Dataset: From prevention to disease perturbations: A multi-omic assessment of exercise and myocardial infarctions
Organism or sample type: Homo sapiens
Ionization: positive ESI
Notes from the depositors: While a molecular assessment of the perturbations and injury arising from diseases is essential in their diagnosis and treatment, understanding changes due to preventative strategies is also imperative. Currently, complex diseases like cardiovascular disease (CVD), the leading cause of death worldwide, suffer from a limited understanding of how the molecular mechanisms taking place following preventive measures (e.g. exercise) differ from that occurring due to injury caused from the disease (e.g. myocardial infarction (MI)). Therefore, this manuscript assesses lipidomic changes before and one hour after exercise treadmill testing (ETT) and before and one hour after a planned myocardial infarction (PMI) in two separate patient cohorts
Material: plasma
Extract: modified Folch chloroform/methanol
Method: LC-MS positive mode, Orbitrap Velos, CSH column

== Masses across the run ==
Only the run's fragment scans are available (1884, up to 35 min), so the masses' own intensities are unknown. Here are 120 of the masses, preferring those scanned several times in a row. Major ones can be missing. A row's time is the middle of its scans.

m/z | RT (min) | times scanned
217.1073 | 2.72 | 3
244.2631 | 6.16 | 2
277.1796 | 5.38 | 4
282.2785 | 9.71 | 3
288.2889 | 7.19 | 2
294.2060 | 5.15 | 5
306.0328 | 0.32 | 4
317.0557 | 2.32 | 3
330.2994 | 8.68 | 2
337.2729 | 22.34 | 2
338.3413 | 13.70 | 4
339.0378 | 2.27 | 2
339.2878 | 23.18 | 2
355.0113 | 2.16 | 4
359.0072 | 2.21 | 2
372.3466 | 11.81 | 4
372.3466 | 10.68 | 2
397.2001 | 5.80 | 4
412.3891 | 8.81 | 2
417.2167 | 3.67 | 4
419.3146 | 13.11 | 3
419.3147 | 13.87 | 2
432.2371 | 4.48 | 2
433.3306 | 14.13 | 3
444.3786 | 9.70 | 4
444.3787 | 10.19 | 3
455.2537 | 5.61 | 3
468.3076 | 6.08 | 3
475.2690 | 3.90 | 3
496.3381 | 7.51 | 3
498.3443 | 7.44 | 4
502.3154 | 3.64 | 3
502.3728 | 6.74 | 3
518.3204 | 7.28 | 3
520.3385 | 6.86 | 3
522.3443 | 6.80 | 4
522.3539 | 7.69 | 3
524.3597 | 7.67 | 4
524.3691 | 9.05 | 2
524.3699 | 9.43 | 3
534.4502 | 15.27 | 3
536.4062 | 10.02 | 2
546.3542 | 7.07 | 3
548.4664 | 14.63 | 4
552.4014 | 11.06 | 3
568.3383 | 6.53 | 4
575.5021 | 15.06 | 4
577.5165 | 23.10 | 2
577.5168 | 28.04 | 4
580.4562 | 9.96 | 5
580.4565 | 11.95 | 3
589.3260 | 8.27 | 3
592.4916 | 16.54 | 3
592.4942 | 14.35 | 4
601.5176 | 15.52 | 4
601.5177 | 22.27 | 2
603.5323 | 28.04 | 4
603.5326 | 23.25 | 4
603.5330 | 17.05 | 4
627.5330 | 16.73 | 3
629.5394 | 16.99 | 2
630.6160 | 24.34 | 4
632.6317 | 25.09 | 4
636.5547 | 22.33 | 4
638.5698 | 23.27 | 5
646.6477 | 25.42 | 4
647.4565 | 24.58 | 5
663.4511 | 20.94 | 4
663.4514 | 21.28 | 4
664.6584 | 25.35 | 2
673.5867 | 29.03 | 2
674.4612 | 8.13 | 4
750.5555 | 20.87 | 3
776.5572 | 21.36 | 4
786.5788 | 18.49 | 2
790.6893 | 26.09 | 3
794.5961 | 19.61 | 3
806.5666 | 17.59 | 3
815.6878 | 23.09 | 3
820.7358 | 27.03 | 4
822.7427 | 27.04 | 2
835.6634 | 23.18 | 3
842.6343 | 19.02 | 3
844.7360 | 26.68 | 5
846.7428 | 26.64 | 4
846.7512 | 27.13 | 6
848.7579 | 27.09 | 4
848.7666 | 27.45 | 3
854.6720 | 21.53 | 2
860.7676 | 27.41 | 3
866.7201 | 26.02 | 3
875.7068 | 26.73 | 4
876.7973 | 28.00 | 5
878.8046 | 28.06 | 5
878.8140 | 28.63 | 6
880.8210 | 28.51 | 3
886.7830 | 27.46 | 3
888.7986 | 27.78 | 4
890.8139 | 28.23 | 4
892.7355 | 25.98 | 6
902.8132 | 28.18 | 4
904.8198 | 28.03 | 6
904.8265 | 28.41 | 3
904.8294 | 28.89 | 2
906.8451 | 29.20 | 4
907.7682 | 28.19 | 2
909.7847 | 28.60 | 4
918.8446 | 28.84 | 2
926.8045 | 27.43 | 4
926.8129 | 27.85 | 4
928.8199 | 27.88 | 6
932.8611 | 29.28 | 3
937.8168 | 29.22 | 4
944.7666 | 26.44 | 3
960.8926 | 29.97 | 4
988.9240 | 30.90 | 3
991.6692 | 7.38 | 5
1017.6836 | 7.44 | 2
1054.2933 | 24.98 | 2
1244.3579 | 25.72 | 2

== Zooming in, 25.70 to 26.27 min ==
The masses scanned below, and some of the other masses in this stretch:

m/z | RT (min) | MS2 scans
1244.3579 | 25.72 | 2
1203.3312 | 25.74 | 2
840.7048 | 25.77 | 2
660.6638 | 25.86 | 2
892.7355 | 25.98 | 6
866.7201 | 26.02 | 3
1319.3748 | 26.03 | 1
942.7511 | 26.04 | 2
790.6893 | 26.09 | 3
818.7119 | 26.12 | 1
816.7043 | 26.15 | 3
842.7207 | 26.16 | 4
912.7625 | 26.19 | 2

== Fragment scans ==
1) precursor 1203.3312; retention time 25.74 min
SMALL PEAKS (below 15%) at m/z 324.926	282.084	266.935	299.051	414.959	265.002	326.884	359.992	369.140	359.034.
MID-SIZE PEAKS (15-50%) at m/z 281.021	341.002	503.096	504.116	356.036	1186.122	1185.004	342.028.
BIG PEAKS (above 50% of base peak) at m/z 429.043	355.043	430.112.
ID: Likely siloxane background ion. A better scan would help confirm this.

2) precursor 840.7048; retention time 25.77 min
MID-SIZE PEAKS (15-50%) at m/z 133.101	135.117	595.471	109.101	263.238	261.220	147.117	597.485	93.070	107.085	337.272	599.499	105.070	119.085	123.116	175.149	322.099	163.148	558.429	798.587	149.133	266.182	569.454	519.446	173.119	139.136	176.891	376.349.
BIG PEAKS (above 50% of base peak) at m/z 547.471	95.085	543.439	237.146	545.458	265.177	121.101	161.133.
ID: The ion is C53H94NO6+. Likely class: Glycerolipids.
Assigned peaks:
  93.070 C7H9+
  95.085 C7H11+
  105.070 C8H9+
  107.085 C8H11+
  109.101 C8H13+
  119.085 C9H11+
  121.101 C9H13+
  123.116 C9H15+
  133.101 C10H13+
  135.117 C10H15+
  147.117 C11H15+
  149.133 C11H17+
  161.133 C12H17+
  163.148 C12H19+
  173.119 C12H15N+•
  175.149 C13H19+
  261.220 C18H29O+
  263.238 C18H31O+
  337.272 C21H37O3+
  543.439 C35H59O4+
  545.458 C35H61O4+
  547.471 C35H63O4+
  558.429 C35H58O5+•
  569.454 C37H61O4+
  595.471 C39H63O4+
  597.485 C39H65O4+

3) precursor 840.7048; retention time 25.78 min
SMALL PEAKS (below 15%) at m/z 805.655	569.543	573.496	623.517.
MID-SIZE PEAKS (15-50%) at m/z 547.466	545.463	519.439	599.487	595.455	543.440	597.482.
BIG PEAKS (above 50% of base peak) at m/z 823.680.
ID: The ion is C53H94NO6+. Likely class: Glycerolipids.
Assigned peaks:
  519.439 C33H59O4+
  543.440 C35H59O4+
  823.680 C53H91O6+

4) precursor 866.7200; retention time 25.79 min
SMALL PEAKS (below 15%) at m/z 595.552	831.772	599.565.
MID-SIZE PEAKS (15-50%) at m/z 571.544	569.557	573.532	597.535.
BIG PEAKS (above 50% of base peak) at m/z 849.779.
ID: Tentative composition C55H96NO6+.

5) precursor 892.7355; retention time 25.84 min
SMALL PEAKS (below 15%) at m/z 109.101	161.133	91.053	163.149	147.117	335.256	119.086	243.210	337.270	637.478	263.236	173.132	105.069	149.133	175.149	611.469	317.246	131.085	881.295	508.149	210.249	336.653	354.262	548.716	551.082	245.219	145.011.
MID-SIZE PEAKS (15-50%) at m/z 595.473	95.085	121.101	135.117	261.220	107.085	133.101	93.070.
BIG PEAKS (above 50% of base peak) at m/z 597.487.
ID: [M+NH4]+ of TG 54:8, C57H94O6 (rule-based lipid annotation).
Assigned peaks:
  91.053 C7H7+
  93.070 C7H9+
  95.085 C7H11+
  105.069 C8H9+
  107.085 C8H11+
  109.101 C8H13+
  119.086 C9H11+
  121.101 C9H13+
  131.085 C10H11+
  133.101 C10H13+
  135.117 C10H15+
  147.117 C11H15+
  149.133 C11H17+
  161.133 C12H17+
  163.149 C12H19+
  173.132 C13H17+
  243.210 C18H27+
  261.220 C18H29O+
  263.236 C18H31O+
  317.246 C21H33O2+
  335.256 C21H35O3+
  354.262 C20H36NO4+
  595.473 C39H63O4+
  597.487 C39H65O4+

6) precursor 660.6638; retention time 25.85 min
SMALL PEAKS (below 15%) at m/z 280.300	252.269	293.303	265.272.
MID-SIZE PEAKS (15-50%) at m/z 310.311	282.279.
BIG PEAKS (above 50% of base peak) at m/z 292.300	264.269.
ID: ceramide; Cer 44:1;O2; C44H87NO3; [M+H-H2O]+. Sum composition; the individual chains are not resolved.
Assigned peaks:
  252.269 C17H34N+
  264.269 C18H34N+
  280.300 C19H38N+
  282.279 C18H36NO+
  292.300 C20H38N+
  310.311 C20H40NO+

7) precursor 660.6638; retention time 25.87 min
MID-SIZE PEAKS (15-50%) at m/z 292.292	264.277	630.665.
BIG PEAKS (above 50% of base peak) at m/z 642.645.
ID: Tentative composition C44H86NO2+.

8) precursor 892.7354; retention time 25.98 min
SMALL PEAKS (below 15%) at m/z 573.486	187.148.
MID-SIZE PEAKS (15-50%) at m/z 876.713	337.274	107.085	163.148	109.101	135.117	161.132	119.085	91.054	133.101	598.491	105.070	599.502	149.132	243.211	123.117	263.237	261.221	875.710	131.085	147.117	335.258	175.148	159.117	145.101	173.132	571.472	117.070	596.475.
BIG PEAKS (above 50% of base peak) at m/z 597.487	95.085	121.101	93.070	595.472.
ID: Level 3: TG 54:8 | C57H94O6 | [M+NH4]+. Only the total of carbons and double bonds is known.
Assigned peaks:
  91.054 C7H7+
  93.070 C7H9+
  95.085 C7H11+
  105.070 C8H9+
  107.085 C8H11+
  109.101 C8H13+
  117.070 C9H9+
  119.085 C9H11+
  121.101 C9H13+
  123.117 C9H15+
  131.085 C10H11+
  133.101 C10H13+
  135.117 C10H15+
  145.101 C11H13+
  147.117 C11H15+
  149.132 C11H17+
  159.117 C12H15+
  161.132 C12H17+
  163.148 C12H19+
  173.132 C13H17+
  175.148 C13H19+
  187.148 C14H19+
  243.211 C18H27+
  261.221 C18H29O+
  263.237 C18H31O+
  335.258 C21H35O3+
  337.274 C21H37O3+
  571.472 C37H63O4+
  573.486 C37H65O4+
  595.472 C39H63O4+
  597.487 C39H65O4+
  599.502 C39H67O4+
  875.710 C57H95O6+

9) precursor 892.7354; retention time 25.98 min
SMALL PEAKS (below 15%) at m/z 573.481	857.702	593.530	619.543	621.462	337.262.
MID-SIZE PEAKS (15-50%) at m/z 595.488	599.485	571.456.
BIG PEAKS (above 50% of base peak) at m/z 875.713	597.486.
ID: Tentative composition C57H98NO6+.
Assigned peaks:
  593.530 C41H69O2+
  597.486 C39H65O4+
  619.543 C43H71O2+
  857.702 C57H93O5+
  875.713 C57H95O6+

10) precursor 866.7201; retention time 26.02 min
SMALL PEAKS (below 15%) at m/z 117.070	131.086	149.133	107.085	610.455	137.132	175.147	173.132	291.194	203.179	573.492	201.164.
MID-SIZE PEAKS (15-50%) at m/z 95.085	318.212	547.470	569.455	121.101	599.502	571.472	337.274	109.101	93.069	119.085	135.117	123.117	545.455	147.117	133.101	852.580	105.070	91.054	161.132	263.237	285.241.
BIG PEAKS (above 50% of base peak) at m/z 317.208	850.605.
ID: triacylglycerol; TG 52:7; C55H92O6; [M+NH4]+.
Assigned peaks:
  91.054 C7H7+
  93.069 C7H9+
  95.085 C7H11+
  105.070 C8H9+
  107.085 C8H11+
  109.101 C8H13+
  117.070 C9H9+
  119.085 C9H11+
  121.101 C9H13+
  123.117 C9H15+
  131.086 C10H11+
  133.101 C10H13+
  135.117 C10H15+
  137.132 C10H17+
  147.117 C11H15+
  149.133 C11H17+
  161.132 C12H17+
  173.132 C13H17+
  175.147 C13H19+
  201.164 C15H21+
  203.179 C15H23+
  263.237 C18H31O+
  285.241 C17H33O3+
  291.194 C18H27O3+
  337.274 C21H37O3+
  545.455 C35H61O4+
  547.470 C35H63O4+
  569.455 C37H61O4+
  571.472 C37H63O4+
  599.502 C39H67O4+

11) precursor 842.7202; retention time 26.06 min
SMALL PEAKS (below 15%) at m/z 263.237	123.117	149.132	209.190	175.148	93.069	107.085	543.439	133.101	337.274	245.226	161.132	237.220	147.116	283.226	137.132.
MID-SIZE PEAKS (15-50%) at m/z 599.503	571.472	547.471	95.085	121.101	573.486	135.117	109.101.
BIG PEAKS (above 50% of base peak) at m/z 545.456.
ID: Lipid: TG 50:5 (C53H92O6, [M+NH4]+). Only the total of carbons and double bonds is known.
Assigned peaks:
  93.069 C7H9+
  95.085 C7H11+
  107.085 C8H11+
  109.101 C8H13+
  121.101 C9H13+
  123.117 C9H15+
  133.101 C10H13+
  135.117 C10H15+
  137.132 C10H17+
  147.116 C11H15+
  149.132 C11H17+
  161.132 C12H17+
  175.148 C13H19+
  209.190 C14H25O+
  237.220 C16H29O+
  245.226 C18H29+
  263.237 C18H31O+
  283.226 C17H31O3+
  337.274 C21H37O3+
  543.439 C35H59O4+
  545.456 C35H61O4+
  547.471 C35H63O4+
  571.472 C37H63O4+
  573.486 C37H65O4+
  599.503 C39H67O4+

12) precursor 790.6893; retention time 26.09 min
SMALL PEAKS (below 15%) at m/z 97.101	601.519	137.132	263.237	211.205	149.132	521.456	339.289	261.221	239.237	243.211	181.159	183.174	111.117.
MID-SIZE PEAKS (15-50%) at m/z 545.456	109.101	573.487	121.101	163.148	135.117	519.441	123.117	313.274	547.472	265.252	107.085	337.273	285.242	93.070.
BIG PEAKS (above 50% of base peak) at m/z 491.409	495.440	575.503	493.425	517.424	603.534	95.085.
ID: Lipid: TG 46:3 (C49H88O6, [M+NH4]+). Only the total of carbons and double bonds is known.
Assigned peaks:
  93.070 C7H9+
  95.085 C7H11+
  97.101 C7H13+
  107.085 C8H11+
  109.101 C8H13+
  111.117 C8H15+
  121.101 C9H13+
  123.117 C9H15+
  135.117 C10H15+
  137.132 C10H17+
  149.132 C11H17+
  163.148 C12H19+
  181.159 C12H21O+
  183.174 C12H23O+
  211.205 C14H27O+
  239.237 C16H31O+
  243.211 C18H27+
  261.221 C18H29O+
  263.237 C18H31O+
  265.252 C18H33O+
  285.242 C17H33O3+
  313.274 C19H37O3+
  337.273 C21H37O3+
  339.289 C21H39O3+
  491.409 C31H55O4+
  493.425 C31H57O4+
  495.440 C31H59O4+
  517.424 C33H57O4+
  519.441 C33H59O4+
  521.456 C33H61O4+
  545.456 C35H61O4+
  547.472 C35H63O4+
  573.487 C37H65O4+
  575.503 C37H67O4+
  601.519 C39H69O4+
  603.534 C39H71O4+

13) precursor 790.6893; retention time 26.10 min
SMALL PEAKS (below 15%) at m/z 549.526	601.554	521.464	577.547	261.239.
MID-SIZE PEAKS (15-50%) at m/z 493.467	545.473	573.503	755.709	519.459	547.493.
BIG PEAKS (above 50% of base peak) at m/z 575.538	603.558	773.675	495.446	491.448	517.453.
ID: The ion is C49H92NO6+. A better scan would help confirm this.

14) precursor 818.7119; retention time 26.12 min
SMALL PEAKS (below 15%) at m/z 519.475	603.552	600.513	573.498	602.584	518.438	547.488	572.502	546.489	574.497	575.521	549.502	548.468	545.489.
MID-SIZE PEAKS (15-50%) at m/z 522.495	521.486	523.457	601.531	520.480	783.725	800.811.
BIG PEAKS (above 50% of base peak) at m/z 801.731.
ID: Tentative composition C51H94NO6+. What was isolated is the M+2 isotope of that ion.

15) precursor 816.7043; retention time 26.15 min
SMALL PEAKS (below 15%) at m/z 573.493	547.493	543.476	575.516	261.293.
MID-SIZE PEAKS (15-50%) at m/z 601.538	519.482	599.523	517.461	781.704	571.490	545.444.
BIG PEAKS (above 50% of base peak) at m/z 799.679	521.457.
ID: Ion C51H94NO6+, likely [M+NH4]+ of C51H90O6; structure open. Likely class: Glycerolipids.
Assigned peaks:
  517.461 C34H61O3+
  521.457 C33H61O4+
  543.476 C36H63O3+
  545.444 C34H59NO4+•
  547.493 C32H67O6+
  599.523 C36H71O6+
  601.538 C36H73O6+
  799.679 C51H91O6+

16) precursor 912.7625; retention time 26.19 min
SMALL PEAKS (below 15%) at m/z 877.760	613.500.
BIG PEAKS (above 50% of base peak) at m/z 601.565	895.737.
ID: Tentative composition C57H102NO7+. A better scan would help confirm this.
Assigned peaks:
  895.737 C57H99O7+

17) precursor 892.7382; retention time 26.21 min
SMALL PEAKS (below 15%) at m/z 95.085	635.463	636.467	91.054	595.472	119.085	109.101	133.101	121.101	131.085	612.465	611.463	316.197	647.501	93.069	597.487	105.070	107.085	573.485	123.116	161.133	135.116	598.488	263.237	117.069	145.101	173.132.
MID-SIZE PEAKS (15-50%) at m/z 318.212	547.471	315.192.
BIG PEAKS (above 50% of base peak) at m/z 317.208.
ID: Level 3: TG 54:8 | C57H94O6 | [M+NH4]+. Only the total of carbons and double bonds is known.
Assigned peaks:
  91.054 C7H7+
  93.069 C7H9+
  95.085 C7H11+
  105.070 C8H9+
  107.085 C8H11+
  109.101 C8H13+
  117.069 C9H9+
  119.085 C9H11+
  121.101 C9H13+
  123.116 C9H15+
  131.085 C10H11+
  133.101 C10H13+
  135.116 C10H15+
  145.101 C11H13+
  161.133 C12H17+
  173.132 C13H17+
  263.237 C18H31O+
  547.471 C35H63O4+
  573.485 C37H65O4+
  595.472 C39H63O4+
  597.487 C39H65O4+
  647.501 C43H67O4+

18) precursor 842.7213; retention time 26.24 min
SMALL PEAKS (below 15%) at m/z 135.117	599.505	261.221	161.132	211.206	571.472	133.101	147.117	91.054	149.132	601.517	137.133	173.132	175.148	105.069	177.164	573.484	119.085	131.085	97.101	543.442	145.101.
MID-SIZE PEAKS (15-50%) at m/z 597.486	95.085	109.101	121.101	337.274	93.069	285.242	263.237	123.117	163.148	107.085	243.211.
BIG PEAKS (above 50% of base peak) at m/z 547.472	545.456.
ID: triacylglycerol; TG 50:5; C53H92O6; [M+NH4]+. Sum composition; the individual chains are not resolved.
Assigned peaks:
  91.054 C7H7+
  93.069 C7H9+
  95.085 C7H11+
  97.101 C7H13+
  105.069 C8H9+
  107.085 C8H11+
  109.101 C8H13+
  119.085 C9H11+
  121.101 C9H13+
  123.117 C9H15+
  131.085 C10H11+
  133.101 C10H13+
  135.117 C10H15+
  137.133 C10H17+
  145.101 C11H13+
  147.117 C11H15+
  149.132 C11H17+
  161.132 C12H17+
  163.148 C12H19+
  173.132 C13H17+
  175.148 C13H19+
  177.164 C13H21+
  211.206 C14H27O+
  243.211 C18H27+
  261.221 C18H29O+
  263.237 C18H31O+
  285.242 C17H33O3+
  337.274 C21H37O3+
  543.442 C35H59O4+
  545.456 C35H61O4+
  547.472 C35H63O4+
  571.472 C37H63O4+
  597.486 C39H65O4+
  599.505 C39H67O4+
  601.517 C39H69O4+

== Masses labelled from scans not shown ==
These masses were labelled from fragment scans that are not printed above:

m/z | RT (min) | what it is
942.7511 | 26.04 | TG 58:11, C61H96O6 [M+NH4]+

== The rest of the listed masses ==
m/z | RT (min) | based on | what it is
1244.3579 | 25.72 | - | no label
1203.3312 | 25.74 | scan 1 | probably a siloxane background ion
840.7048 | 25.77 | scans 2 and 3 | C53H94NO6+
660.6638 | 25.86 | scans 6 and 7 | Cer 44:1;O2, C44H87NO3 [M+H-H2O]+
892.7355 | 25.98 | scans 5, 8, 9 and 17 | TG 54:8, C57H94O6 [M+NH4]+
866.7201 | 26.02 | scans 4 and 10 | TG 52:7, C55H92O6 [M+NH4]+
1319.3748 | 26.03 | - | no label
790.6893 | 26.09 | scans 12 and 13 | TG 46:3, C49H88O6 [M+NH4]+
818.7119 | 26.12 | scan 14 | perhaps an isotope peak of C51H94NO6+
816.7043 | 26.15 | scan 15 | probably C51H90O6 [M+NH4]+
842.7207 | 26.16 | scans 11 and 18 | TG 50:5, C53H92O6 [M+NH4]+
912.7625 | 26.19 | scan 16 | tentatively C57H102NO7+